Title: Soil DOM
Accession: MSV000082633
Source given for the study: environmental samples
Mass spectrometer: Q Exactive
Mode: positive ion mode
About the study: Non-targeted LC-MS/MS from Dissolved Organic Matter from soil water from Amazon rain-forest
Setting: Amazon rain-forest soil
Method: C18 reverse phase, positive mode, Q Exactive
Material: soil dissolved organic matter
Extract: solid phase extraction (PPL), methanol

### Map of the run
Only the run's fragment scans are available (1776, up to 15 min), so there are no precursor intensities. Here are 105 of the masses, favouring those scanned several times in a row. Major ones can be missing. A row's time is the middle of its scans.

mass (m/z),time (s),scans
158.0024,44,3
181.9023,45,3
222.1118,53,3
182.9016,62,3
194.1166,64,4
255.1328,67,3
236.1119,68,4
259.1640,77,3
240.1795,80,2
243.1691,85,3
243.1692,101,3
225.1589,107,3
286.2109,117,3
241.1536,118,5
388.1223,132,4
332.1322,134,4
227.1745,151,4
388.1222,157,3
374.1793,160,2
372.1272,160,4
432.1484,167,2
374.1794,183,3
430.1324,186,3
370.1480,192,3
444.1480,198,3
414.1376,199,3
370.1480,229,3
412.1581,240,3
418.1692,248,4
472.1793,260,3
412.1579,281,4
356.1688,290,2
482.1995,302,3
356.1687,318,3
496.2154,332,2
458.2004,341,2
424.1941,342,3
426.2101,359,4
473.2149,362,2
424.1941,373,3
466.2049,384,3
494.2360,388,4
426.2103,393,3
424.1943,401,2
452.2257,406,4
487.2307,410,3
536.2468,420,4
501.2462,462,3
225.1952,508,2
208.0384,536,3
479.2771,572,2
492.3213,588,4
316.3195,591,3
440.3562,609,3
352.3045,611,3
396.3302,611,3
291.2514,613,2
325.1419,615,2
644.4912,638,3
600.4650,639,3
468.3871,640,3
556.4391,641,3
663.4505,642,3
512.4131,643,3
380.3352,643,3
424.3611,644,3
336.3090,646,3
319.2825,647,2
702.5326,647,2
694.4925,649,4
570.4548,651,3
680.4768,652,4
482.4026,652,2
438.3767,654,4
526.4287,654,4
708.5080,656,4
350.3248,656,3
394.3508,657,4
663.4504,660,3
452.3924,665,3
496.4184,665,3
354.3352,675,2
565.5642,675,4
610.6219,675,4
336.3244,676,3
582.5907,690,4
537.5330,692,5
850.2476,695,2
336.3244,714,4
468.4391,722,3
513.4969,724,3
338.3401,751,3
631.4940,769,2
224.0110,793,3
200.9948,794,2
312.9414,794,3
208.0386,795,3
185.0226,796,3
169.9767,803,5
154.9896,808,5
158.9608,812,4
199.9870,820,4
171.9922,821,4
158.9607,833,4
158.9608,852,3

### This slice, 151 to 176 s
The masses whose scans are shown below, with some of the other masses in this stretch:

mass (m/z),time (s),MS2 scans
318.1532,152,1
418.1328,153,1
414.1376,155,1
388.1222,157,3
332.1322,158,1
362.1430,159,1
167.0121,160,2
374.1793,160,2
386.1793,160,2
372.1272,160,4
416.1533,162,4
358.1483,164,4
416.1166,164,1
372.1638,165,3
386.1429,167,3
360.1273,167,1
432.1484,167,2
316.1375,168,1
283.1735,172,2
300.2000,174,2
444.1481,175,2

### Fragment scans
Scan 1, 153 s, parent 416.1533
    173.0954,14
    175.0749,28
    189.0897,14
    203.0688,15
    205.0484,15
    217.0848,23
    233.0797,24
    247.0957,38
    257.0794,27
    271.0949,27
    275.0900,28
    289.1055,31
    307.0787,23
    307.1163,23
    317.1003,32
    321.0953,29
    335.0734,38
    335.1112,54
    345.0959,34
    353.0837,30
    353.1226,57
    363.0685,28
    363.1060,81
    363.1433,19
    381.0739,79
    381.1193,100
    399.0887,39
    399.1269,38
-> C18H26NO10+; most likely C18H22O10 as [M+NH4]+. No structure assigned. This scan alone may not settle the call. Estimated probability 0.93.
Assigned peaks: 173.0954 = C12H13O+; 175.0749 = C11H11O2+; 189.0897 = C12H13O2+; 203.0688 = C12H11O3+; 205.0484 = C11H9O4+; 217.0848 = C13H13O3+; 233.0797 = C13H13O4+; 247.0957 = C14H15O4+; 257.0794 = C15H13O4+; 271.0949 = C16H15O4+; 275.0900 = C15H15O5+; 289.1055 = C16H17O5+; 307.0787 = C15H15O7+; 307.1163 = C16H19O6+; 317.1003 = C17H17O6+; 321.0953 = C16H17O7+; 335.0734 = C16H15O8+; 335.1112 = C17H19O7+; 345.0959 = C18H17O7+; 353.0837 = C16H17O9+; 353.1226 = C17H21O8+ (loss of CH5NO2); 363.1060 = C18H19O8+ (loss of 2 H2O + NH3); 399.1269 = C18H23O10+ (loss of NH3)

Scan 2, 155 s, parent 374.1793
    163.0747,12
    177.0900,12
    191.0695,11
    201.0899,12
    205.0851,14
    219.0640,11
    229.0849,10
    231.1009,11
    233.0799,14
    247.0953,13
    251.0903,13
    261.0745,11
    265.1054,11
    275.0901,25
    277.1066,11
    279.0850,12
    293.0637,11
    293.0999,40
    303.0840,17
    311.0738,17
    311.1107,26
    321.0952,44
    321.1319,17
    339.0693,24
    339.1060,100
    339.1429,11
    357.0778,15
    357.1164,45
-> C17H28NO8+; most likely C17H24O8 as [M+NH4]+. No structure assigned. Some main peaks are unassigned, so the spectrum may be mixed.

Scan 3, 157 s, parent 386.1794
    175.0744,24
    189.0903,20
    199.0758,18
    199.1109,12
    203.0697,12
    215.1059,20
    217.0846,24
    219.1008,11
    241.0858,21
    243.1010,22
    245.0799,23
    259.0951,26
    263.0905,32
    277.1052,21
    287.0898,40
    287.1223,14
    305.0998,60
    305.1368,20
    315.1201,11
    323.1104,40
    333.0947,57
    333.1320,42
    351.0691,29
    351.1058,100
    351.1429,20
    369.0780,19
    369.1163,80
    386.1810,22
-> C18H28NO8+; most likely C18H24O8 as [M+NH4]+. No structure assigned.

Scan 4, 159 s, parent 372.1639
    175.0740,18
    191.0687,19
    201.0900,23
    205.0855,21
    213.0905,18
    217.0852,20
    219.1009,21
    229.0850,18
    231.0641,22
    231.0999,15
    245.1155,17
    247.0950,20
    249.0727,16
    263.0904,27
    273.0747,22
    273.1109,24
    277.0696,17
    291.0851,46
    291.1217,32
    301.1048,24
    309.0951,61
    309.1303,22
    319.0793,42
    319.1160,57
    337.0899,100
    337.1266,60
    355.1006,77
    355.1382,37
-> C17H26NO8+; most likely C17H22O8 as [M+NH4]+. No structure assigned. Estimated probability 0.94.
Assigned peaks: 175.0740 = C11H11O2+; 191.0687 = C11H11O3+; 201.0900 = C13H13O2+; 205.0855 = C12H13O3+; 213.0905 = C14H13O2+; 219.1009 = C13H15O3+; 229.0850 = C14H13O3+; 231.0999 = C14H15O3+; 245.1155 = C15H17O3+; 247.0950 = C14H15O4+; 263.0904 = C14H15O5+; 273.0747 = C15H13O5+; 273.1109 = C16H17O4+; 277.0696 = C14H13O6+; 291.0851 = C15H15O6+; 291.1217 = C16H19O5+; 301.1048 = C17H17O5+; 309.0951 = C15H17O7+; 319.1160 = C17H19O6+ (loss of 2 H2O + NH3); 337.1266 = C17H21O7+ (loss of H2O + NH3); 355.1382 = C17H23O8+ (loss of NH3)

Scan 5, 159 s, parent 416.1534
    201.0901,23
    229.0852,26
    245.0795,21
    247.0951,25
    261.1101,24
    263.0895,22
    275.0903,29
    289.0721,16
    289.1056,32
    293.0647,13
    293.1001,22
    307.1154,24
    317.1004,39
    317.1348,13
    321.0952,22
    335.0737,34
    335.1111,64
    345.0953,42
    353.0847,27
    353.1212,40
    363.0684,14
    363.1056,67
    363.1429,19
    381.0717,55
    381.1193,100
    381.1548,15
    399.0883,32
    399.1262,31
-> C18H26NO10+; most likely C18H22O10 as [M+NH4]+. No structure assigned. Estimated probability 0.96.
Assigned peaks: 201.0901 = C13H13O2+; 247.0951 = C14H15O4+; 261.1101 = C15H17O4+; 263.0895 = C14H15O5+; 275.0903 = C15H15O5+; 289.1056 = C16H17O5+; 293.1001 = C15H17O6+; 307.1154 = C16H19O6+; 317.1004 = C17H17O6+; 321.0952 = C16H17O7+; 335.0737 = C16H15O8+; 335.1111 = C17H19O7+; 345.0953 = C18H17O7+; 353.0847 = C16H17O9+; 353.1212 = C17H21O8+ (loss of CH5NO2); 363.1056 = C18H19O8+ (loss of 2 H2O + NH3); 399.1262 = C18H23O10+ (loss of NH3)

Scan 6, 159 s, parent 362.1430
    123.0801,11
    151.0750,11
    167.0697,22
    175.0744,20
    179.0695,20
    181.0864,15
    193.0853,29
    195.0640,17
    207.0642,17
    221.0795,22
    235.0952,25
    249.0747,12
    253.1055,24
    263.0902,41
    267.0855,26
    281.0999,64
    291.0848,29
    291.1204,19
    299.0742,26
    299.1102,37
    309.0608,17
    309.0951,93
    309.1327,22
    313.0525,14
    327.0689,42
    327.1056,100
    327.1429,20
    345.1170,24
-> C15H24NO9+; most likely C15H20O9 as [M+NH4]+. No structure assigned. Estimated probability 0.94.
Assigned peaks: 123.0801 = C8H11O+; 151.0750 = C9H11O2+; 167.0697 = C9H11O3+; 175.0744 = C11H11O2+; 179.0695 = C10H11O3+; 193.0853 = C11H13O3+; 195.0640 = C10H11O4+; 221.0795 = C12H13O4+; 235.0952 = C13H15O4+; 249.0747 = C13H13O5+; 253.1055 = C13H17O5+; 263.0902 = C14H15O5+; 267.0855 = C13H15O6+; 281.0999 = C14H17O6+; 291.0848 = C15H15O6+; 299.0742 = C13H15O8+; 299.1102 = C14H19O7+ (loss of CH5NO2); 309.0951 = C15H17O7+ (loss of 2 H2O + NH3); 327.1056 = C15H19O8+ (loss of H2O + NH3); 345.1170 = C15H21O9+ (loss of NH3)

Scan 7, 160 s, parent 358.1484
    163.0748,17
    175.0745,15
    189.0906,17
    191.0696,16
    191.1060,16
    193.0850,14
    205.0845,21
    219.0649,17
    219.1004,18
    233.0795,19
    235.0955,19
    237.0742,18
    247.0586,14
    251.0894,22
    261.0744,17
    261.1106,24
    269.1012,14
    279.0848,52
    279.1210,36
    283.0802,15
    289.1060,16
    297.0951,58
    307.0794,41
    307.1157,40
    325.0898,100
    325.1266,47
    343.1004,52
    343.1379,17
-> C16H24NO8+; most likely C16H20O8 as [M+NH4]+. No structure assigned. This scan alone may not settle the call. Estimated probability 0.87.
Assigned peaks: 163.0748 = C10H11O2+; 175.0745 = C11H11O2+; 189.0906 = C12H13O2+; 191.0696 = C11H11O3+; 191.1060 = C12H15O2+; 193.0850 = C11H13O3+; 205.0845 = C12H13O3+; 219.1004 = C13H15O3+; 233.0795 = C13H13O4+; 235.0955 = C13H15O4+; 237.0742 = C12H13O5+; 247.0586 = C13H11O5+; 251.0894 = C13H15O5+; 261.0744 = C14H13O5+; 261.1106 = C15H17O4+; 269.1012 = C13H17O6+ (loss of C3H7NO2); 279.0848 = C14H15O6+; 279.1210 = C15H19O5+ (loss of CH5NO3); 283.0802 = C13H15O7+ (loss of C3H9NO); 297.0951 = C14H17O7+ (loss of C2H7NO)

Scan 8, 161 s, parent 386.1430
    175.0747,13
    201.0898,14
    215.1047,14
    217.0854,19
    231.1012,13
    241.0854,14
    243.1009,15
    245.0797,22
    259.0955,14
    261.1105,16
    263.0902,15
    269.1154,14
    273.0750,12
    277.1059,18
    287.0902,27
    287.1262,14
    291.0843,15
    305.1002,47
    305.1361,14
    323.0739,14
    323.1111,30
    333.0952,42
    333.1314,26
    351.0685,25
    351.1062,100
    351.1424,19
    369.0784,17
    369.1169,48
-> C17H24NO9+; most likely C17H20O9 as [M+NH4]+. No structure assigned. Estimated probability 0.92.
Assigned peaks: 175.0747 = C11H11O2+; 201.0898 = C13H13O2+; 217.0854 = C13H13O3+; 231.1012 = C14H15O3+; 241.0854 = C15H13O3+; 243.1009 = C15H15O3+; 245.0797 = C14H13O4+; 259.0955 = C15H15O4+; 261.1105 = C15H17O4+; 263.0902 = C14H15O5+; 273.0750 = C15H13O5+; 277.1059 = C15H17O5+; 287.0902 = C16H15O5+; 291.0843 = C15H15O6+; 305.1002 = C16H17O6+; 323.0739 = C15H15O8+; 323.1111 = C16H19O7+ (loss of CH5NO2); 333.0952 = C17H17O7+ (loss of 2 H2O + NH3); 351.1062 = C17H19O8+ (loss of H2O + NH3); 369.1169 = C17H21O9+ (loss of NH3)

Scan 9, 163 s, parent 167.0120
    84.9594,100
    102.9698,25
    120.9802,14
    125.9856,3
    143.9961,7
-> Reads as inorganic or metal-containing ion. Estimated probability 0.80.

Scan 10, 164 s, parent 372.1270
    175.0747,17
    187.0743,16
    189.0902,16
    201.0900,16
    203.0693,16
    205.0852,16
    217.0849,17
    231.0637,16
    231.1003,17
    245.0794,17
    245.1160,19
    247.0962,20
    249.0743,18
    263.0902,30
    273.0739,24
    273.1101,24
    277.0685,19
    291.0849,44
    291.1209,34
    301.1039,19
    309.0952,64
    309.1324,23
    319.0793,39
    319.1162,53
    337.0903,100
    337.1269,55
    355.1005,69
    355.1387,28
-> Composition C16H22NO9+; not identified further. Estimated probability 1.00.
Assigned peaks: 175.0747 = C11H11O2+; 187.0743 = C12H11O2+; 189.0902 = C12H13O2+; 201.0900 = C13H13O2+; 203.0693 = C12H11O3+; 205.0852 = C12H13O3+; 217.0849 = C13H13O3+; 231.0637 = C13H11O4+; 231.1003 = C14H15O3+; 245.0794 = C14H13O4+; 245.1160 = C15H17O3+; 247.0962 = C14H15O4+; 249.0743 = C13H13O5+; 263.0902 = C14H15O5+; 273.0739 = C15H13O5+; 277.0685 = C14H13O6+; 291.0849 = C15H15O6+; 309.0952 = C15H17O7+ (loss of CH5NO2); 319.0793 = C16H15O7+ (loss of 2 H2O + NH3); 337.0903 = C16H17O8+ (loss of H2O + NH3); 355.1005 = C16H19O9+ (loss of NH3)

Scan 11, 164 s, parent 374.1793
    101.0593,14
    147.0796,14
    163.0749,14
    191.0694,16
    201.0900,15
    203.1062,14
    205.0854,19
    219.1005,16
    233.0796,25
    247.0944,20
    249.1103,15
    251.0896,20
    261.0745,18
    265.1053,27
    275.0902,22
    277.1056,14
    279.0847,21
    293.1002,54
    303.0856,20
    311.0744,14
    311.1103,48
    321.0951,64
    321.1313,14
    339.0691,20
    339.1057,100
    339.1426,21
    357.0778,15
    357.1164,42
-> C17H28NO8+; most likely C17H24O8 as [M+NH4]+. No structure assigned. Estimated probability 0.94.
Assigned peaks: 101.0593 = C5H9O2+; 147.0796 = C10H11O+; 163.0749 = C10H11O2+; 191.0694 = C11H11O3+; 201.0900 = C13H13O2+; 203.1062 = C13H15O2+; 205.0854 = C12H13O3+; 247.0944 = C14H15O4+; 249.1103 = C14H17O4+; 261.0745 = C14H13O5+; 265.1053 = C14H17O5+; 275.0902 = C15H15O5+; 277.1056 = C15H17O5+; 279.0847 = C14H15O6+; 293.1002 = C15H17O6+; 311.1103 = C15H19O7+; 321.1313 = C17H21O6+ (loss of 2 H2O + NH3); 339.1426 = C17H23O7+ (loss of H2O + NH3)

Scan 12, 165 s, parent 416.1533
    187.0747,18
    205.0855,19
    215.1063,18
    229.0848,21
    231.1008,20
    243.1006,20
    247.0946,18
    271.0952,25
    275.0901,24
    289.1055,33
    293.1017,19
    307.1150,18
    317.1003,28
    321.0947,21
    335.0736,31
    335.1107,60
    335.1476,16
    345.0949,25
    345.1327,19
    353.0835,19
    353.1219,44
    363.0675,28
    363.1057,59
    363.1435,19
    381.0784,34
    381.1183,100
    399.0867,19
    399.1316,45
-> C18H26NO10+; most likely C18H22O10 as [M+NH4]+. No structure assigned. Estimated probability 0.94.
Assigned peaks: 187.0747 = C12H11O2+; 205.0855 = C12H13O3+; 215.1063 = C14H15O2+; 231.1008 = C14H15O3+; 243.1006 = C15H15O3+; 247.0946 = C14H15O4+; 271.0952 = C16H15O4+; 275.0901 = C15H15O5+; 289.1055 = C16H17O5+; 293.1017 = C15H17O6+; 307.1150 = C16H19O6+; 317.1003 = C17H17O6+; 321.0947 = C16H17O7+; 335.0736 = C16H15O8+; 335.1107 = C17H19O7+; 345.0949 = C18H17O7+; 353.1219 = C17H21O8+ (loss of CH5NO2); 363.1057 = C18H19O8+ (loss of 2 H2O + NH3)

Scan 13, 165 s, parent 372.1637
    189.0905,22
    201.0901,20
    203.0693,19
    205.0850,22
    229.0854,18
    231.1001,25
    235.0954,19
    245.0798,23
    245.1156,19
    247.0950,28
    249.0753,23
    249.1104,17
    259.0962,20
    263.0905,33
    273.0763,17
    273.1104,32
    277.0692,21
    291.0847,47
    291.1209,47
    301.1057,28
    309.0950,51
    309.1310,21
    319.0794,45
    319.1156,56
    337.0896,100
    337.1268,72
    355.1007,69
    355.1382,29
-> C17H26NO8+; most likely C17H22O8 as [M+NH4]+. No structure assigned. Estimated probability 0.95.
Assigned peaks: 189.0905 = C12H13O2+; 201.0901 = C13H13O2+; 203.0693 = C12H11O3+; 205.0850 = C12H13O3+; 229.0854 = C14H13O3+; 231.1001 = C14H15O3+; 235.0954 = C13H15O4+; 245.0798 = C14H13O4+; 245.1156 = C15H17O3+; 247.0950 = C14H15O4+; 249.1104 = C14H17O4+; 259.0962 = C15H15O4+; 263.0905 = C14H15O5+; 273.1104 = C16H17O4+; 277.0692 = C14H13O6+; 291.0847 = C15H15O6+; 291.1209 = C16H19O5+; 301.1057 = C17H17O5+; 309.0950 = C15H17O7+; 309.1310 = C16H21O6+ (loss of CH5NO2); 319.1156 = C17H19O6+ (loss of 2 H2O + NH3); 337.1268 = C17H21O7+ (loss of H2O + NH3); 355.1382 = C17H23O8+ (loss of NH3)

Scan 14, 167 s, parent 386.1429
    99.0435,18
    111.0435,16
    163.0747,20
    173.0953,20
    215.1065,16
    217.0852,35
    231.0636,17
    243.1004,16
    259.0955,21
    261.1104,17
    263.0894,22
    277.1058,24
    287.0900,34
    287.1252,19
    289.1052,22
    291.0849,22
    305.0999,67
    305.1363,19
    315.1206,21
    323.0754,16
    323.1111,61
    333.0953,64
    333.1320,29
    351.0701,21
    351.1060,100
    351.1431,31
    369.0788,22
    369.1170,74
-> C17H24NO9+; most likely C17H20O9 as [M+NH4]+. No structure assigned. Estimated probability 0.94.
Assigned peaks: 99.0435 = C5H7O2+; 111.0435 = C6H7O2+; 163.0747 = C10H11O2+; 173.0953 = C12H13O+; 215.1065 = C14H15O2+; 217.0852 = C13H13O3+; 243.1004 = C15H15O3+; 259.0955 = C15H15O4+; 261.1104 = C15H17O4+; 263.0894 = C14H15O5+; 277.1058 = C15H17O5+; 287.0900 = C16H15O5+; 289.1052 = C16H17O5+; 291.0849 = C15H15O6+; 305.0999 = C16H17O6+; 323.0754 = C15H15O8+; 323.1111 = C16H19O7+ (loss of CH5NO2); 333.0953 = C17H17O7+ (loss of 2 H2O + NH3); 351.1060 = C17H19O8+ (loss of H2O + NH3); 369.1170 = C17H21O9+ (loss of NH3)

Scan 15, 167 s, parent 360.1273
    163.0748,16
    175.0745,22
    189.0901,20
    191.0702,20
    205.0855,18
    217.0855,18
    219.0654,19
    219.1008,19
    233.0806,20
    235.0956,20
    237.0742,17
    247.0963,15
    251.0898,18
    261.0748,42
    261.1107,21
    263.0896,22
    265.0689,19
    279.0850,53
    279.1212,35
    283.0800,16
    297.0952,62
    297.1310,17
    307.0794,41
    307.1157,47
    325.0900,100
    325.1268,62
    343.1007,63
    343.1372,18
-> C15H22NO9+; most likely C15H18O9 as [M+NH4]+. No structure assigned. Estimated probability 0.96.
Assigned peaks: 163.0748 = C10H11O2+; 175.0745 = C11H11O2+; 189.0901 = C12H13O2+; 191.0702 = C11H11O3+; 205.0855 = C12H13O3+; 217.0855 = C13H13O3+; 219.1008 = C13H15O3+; 233.0806 = C13H13O4+; 235.0956 = C13H15O4+; 237.0742 = C12H13O5+; 247.0963 = C14H15O4+; 251.0898 = C13H15O5+; 261.0748 = C14H13O5+; 263.0896 = C14H15O5+; 265.0689 = C13H13O6+; 279.0850 = C14H15O6+; 283.0800 = C13H15O7+ (loss of C2H7NO2); 297.0952 = C14H17O7+ (loss of CH5NO2); 307.0794 = C15H15O7+ (loss of 2 H2O + NH3); 325.0900 = C15H17O8+ (loss of H2O + NH3); 343.1007 = C15H19O9+ (loss of NH3)

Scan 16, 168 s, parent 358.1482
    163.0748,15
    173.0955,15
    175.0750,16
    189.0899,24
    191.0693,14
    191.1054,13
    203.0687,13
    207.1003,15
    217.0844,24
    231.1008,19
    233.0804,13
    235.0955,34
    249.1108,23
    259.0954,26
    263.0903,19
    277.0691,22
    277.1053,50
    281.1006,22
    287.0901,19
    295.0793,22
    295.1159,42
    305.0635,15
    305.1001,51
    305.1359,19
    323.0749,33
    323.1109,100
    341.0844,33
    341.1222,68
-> C16H24NO8+; most likely C16H20O8 as [M+NH4]+. No structure assigned. Estimated probability 0.95.
Assigned peaks: 163.0748 = C10H11O2+; 173.0955 = C12H13O+; 175.0750 = C11H11O2+; 189.0899 = C12H13O2+; 191.0693 = C11H11O3+; 191.1054 = C12H15O2+; 207.1003 = C12H15O3+; 217.0844 = C13H13O3+; 231.1008 = C14H15O3+; 233.0804 = C13H13O4+; 235.0955 = C13H15O4+; 249.1108 = C14H17O4+; 259.0954 = C15H15O4+; 263.0903 = C14H15O5+; 277.0691 = C14H13O6+; 277.1053 = C15H17O5+; 281.1006 = C14H17O6+ (loss of C2H7NO2); 287.0901 = C16H15O5+; 295.0793 = C14H15O7+; 295.1159 = C15H19O6+ (loss of CH5NO2); 305.1001 = C16H17O6+ (loss of 2 H2O + NH3); 323.1109 = C16H19O7+ (loss of H2O + NH3); 341.1222 = C16H21O8+ (loss of NH3)

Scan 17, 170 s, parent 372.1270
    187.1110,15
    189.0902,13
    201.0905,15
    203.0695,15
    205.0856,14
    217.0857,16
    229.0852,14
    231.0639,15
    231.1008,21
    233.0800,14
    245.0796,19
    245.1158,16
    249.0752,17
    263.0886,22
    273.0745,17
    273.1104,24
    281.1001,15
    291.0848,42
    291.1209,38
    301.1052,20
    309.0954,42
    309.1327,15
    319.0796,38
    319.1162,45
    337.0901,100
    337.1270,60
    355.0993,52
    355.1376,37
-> Composition C16H22NO9+; not identified further. Estimated probability 1.00.
Assigned peaks: 187.1110 = C13H15O+; 189.0902 = C12H13O2+; 201.0905 = C13H13O2+; 203.0695 = C12H11O3+; 205.0856 = C12H13O3+; 217.0857 = C13H13O3+; 229.0852 = C14H13O3+; 231.0639 = C13H11O4+; 231.1008 = C14H15O3+; 233.0800 = C13H13O4+; 245.0796 = C14H13O4+; 245.1158 = C15H17O3+; 249.0752 = C13H13O5+; 273.0745 = C15H13O5+; 281.1001 = C14H17O6+ (loss of C2H5NO3); 291.0848 = C15H15O6+; 309.0954 = C15H17O7+ (loss of CH5NO2); 319.0796 = C16H15O7+ (loss of 2 H2O + NH3); 337.0901 = C16H17O8+ (loss of H2O + NH3); 355.0993 = C16H19O9+ (loss of NH3)

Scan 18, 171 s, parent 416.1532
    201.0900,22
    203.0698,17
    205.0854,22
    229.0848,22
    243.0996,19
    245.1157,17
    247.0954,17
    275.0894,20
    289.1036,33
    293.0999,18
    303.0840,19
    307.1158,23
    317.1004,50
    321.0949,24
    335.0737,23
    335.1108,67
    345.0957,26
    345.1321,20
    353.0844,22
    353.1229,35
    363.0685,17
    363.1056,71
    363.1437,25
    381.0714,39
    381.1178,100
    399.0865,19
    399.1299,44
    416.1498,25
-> C18H26NO10+; most likely C18H22O10 as [M+NH4]+. No structure assigned. Estimated probability 0.97.
Assigned peaks: 201.0900 = C13H13O2+; 203.0698 = C12H11O3+; 205.0854 = C12H13O3+; 243.0996 = C15H15O3+; 245.1157 = C15H17O3+; 247.0954 = C14H15O4+; 275.0894 = C15H15O5+; 293.0999 = C15H17O6+; 303.0840 = C16H15O6+; 307.1158 = C16H19O6+; 317.1004 = C17H17O6+; 321.0949 = C16H17O7+; 335.0737 = C16H15O8+; 335.1108 = C17H19O7+; 345.0957 = C18H17O7+; 353.0844 = C16H17O9+; 353.1229 = C17H21O8+ (loss of CH5NO2); 363.1056 = C18H19O8+ (loss of 2 H2O + NH3); 381.1178 = C18H21O9+ (loss of H2O + NH3); 416.1498 = C18H26NO10+ (precursor)

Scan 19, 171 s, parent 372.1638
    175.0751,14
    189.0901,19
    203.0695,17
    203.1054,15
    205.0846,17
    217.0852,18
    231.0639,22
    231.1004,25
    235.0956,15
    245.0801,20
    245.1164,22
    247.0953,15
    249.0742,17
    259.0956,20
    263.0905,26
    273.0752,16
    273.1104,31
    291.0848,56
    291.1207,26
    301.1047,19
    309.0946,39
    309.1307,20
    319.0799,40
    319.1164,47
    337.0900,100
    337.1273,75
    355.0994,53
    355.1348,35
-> C17H26NO8+; most likely C17H22O8 as [M+NH4]+. No structure assigned. Estimated probability 0.94.
Assigned peaks: 175.0751 = C11H11O2+; 189.0901 = C12H13O2+; 203.0695 = C12H11O3+; 203.1054 = C13H15O2+; 205.0846 = C12H13O3+; 231.1004 = C14H15O3+; 235.0956 = C13H15O4+; 245.0801 = C14H13O4+; 245.1164 = C15H17O3+; 247.0953 = C14H15O4+; 259.0956 = C15H15O4+; 263.0905 = C14H15O5+; 273.0752 = C15H13O5+; 273.1104 = C16H17O4+; 291.0848 = C15H15O6+; 291.1207 = C16H19O5+; 301.1047 = C17H17O5+; 309.0946 = C15H17O7+; 309.1307 = C16H21O6+ (loss of CH5NO2); 319.1164 = C17H19O6+ (loss of 2 H2O + NH3); 337.1273 = C17H21O7+ (loss of H2O + NH3)

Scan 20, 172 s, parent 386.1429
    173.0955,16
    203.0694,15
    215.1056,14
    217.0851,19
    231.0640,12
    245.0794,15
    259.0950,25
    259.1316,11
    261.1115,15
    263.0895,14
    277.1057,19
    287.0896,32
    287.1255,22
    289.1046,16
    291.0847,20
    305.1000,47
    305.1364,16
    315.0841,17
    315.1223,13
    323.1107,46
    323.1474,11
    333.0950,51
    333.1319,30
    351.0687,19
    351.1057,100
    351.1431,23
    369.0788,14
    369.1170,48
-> C17H24NO9+; most likely C17H20O9 as [M+NH4]+. No structure assigned. Estimated probability 0.92.
Assigned peaks: 173.0955 = C12H13O+; 203.0694 = C12H11O3+; 215.1056 = C14H15O2+; 217.0851 = C13H13O3+; 245.0794 = C14H13O4+; 259.0950 = C15H15O4+; 259.1316 = C16H19O3+; 261.1115 = C15H17O4+; 263.0895 = C14H15O5+; 277.1057 = C15H17O5+; 287.0896 = C16H15O5+; 289.1046 = C16H17O5+; 291.0847 = C15H15O6+; 305.1000 = C16H17O6+; 315.0841 = C17H15O6+; 323.1107 = C16H19O7+ (loss of CH5NO2); 333.0950 = C17H17O7+ (loss of 2 H2O + NH3); 351.1057 = C17H19O8+ (loss of H2O + NH3); 369.1170 = C17H21O9+ (loss of NH3)

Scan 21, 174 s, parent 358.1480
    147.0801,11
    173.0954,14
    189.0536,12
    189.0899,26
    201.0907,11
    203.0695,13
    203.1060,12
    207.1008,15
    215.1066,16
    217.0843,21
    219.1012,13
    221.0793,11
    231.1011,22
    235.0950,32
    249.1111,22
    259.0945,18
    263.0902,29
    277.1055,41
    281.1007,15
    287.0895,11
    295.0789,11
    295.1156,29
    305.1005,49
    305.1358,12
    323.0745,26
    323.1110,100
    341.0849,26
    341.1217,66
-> C16H24NO8+; most likely C16H20O8 as [M+NH4]+. No structure assigned. Estimated probability 0.94.
Assigned peaks: 147.0801 = C10H11O+; 173.0954 = C12H13O+; 189.0536 = C11H9O3+; 189.0899 = C12H13O2+; 201.0907 = C13H13O2+; 203.1060 = C13H15O2+; 207.1008 = C12H15O3+; 215.1066 = C14H15O2+; 217.0843 = C13H13O3+; 219.1012 = C13H15O3+; 221.0793 = C12H13O4+; 231.1011 = C14H15O3+; 235.0950 = C13H15O4+; 249.1111 = C14H17O4+; 259.0945 = C15H15O4+; 263.0902 = C14H15O5+; 277.1055 = C15H17O5+; 281.1007 = C14H17O6+ (loss of C2H7NO2); 287.0895 = C16H15O5+; 295.0789 = C14H15O7+; 295.1156 = C15H19O6+ (loss of CH5NO2); 305.1005 = C16H17O6+ (loss of 2 H2O + NH3); 323.1110 = C16H19O7+ (loss of H2O + NH3); 341.1217 = C16H21O8+ (loss of NH3)

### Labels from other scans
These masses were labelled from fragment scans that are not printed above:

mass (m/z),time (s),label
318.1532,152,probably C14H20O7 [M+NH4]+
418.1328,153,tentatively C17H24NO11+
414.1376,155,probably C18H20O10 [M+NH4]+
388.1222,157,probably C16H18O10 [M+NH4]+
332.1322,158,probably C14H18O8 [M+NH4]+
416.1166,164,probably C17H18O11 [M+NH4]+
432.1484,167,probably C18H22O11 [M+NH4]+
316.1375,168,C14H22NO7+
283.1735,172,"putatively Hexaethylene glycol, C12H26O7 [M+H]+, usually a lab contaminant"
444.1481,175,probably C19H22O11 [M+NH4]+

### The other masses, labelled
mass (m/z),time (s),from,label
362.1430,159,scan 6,probably C15H20O9 [M+NH4]+
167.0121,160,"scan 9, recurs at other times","probably an inorganic or metal-containing ion (perhaps background, or a peak's tail)"
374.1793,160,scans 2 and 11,probably C17H24O8 [M+NH4]+ (the spectrum may be mixed)
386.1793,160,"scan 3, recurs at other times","probably C18H24O8 [M+NH4]+ (perhaps background, or a peak's tail)"
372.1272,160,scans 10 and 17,C16H22NO9+
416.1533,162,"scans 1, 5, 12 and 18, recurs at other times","probably C18H22O10 [M+NH4]+ (perhaps background, or a peak's tail)"
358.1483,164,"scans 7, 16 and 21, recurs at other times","probably C16H20O8 [M+NH4]+ (perhaps background, or a peak's tail)"
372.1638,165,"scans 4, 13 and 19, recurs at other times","probably C17H22O8 [M+NH4]+ (perhaps background, or a peak's tail)"
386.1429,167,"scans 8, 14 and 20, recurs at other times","probably C17H20O9 [M+NH4]+ (perhaps background, or a peak's tail)"
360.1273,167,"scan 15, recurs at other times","probably C15H18O9 [M+NH4]+ (perhaps background, or a peak's tail)"
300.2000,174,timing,"probably [M+NH4]+ of the molecule that gives 283.1735 (putatively Hexaethylene glycol), usually a lab contaminant"

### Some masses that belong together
- At 172 s, 2 masses probably come from one molecule, putatively Hexaethylene glycol (C12H26O7), usually a lab contaminant: 283.1735 [M+H]+ and 300.2000 [M+NH4]+.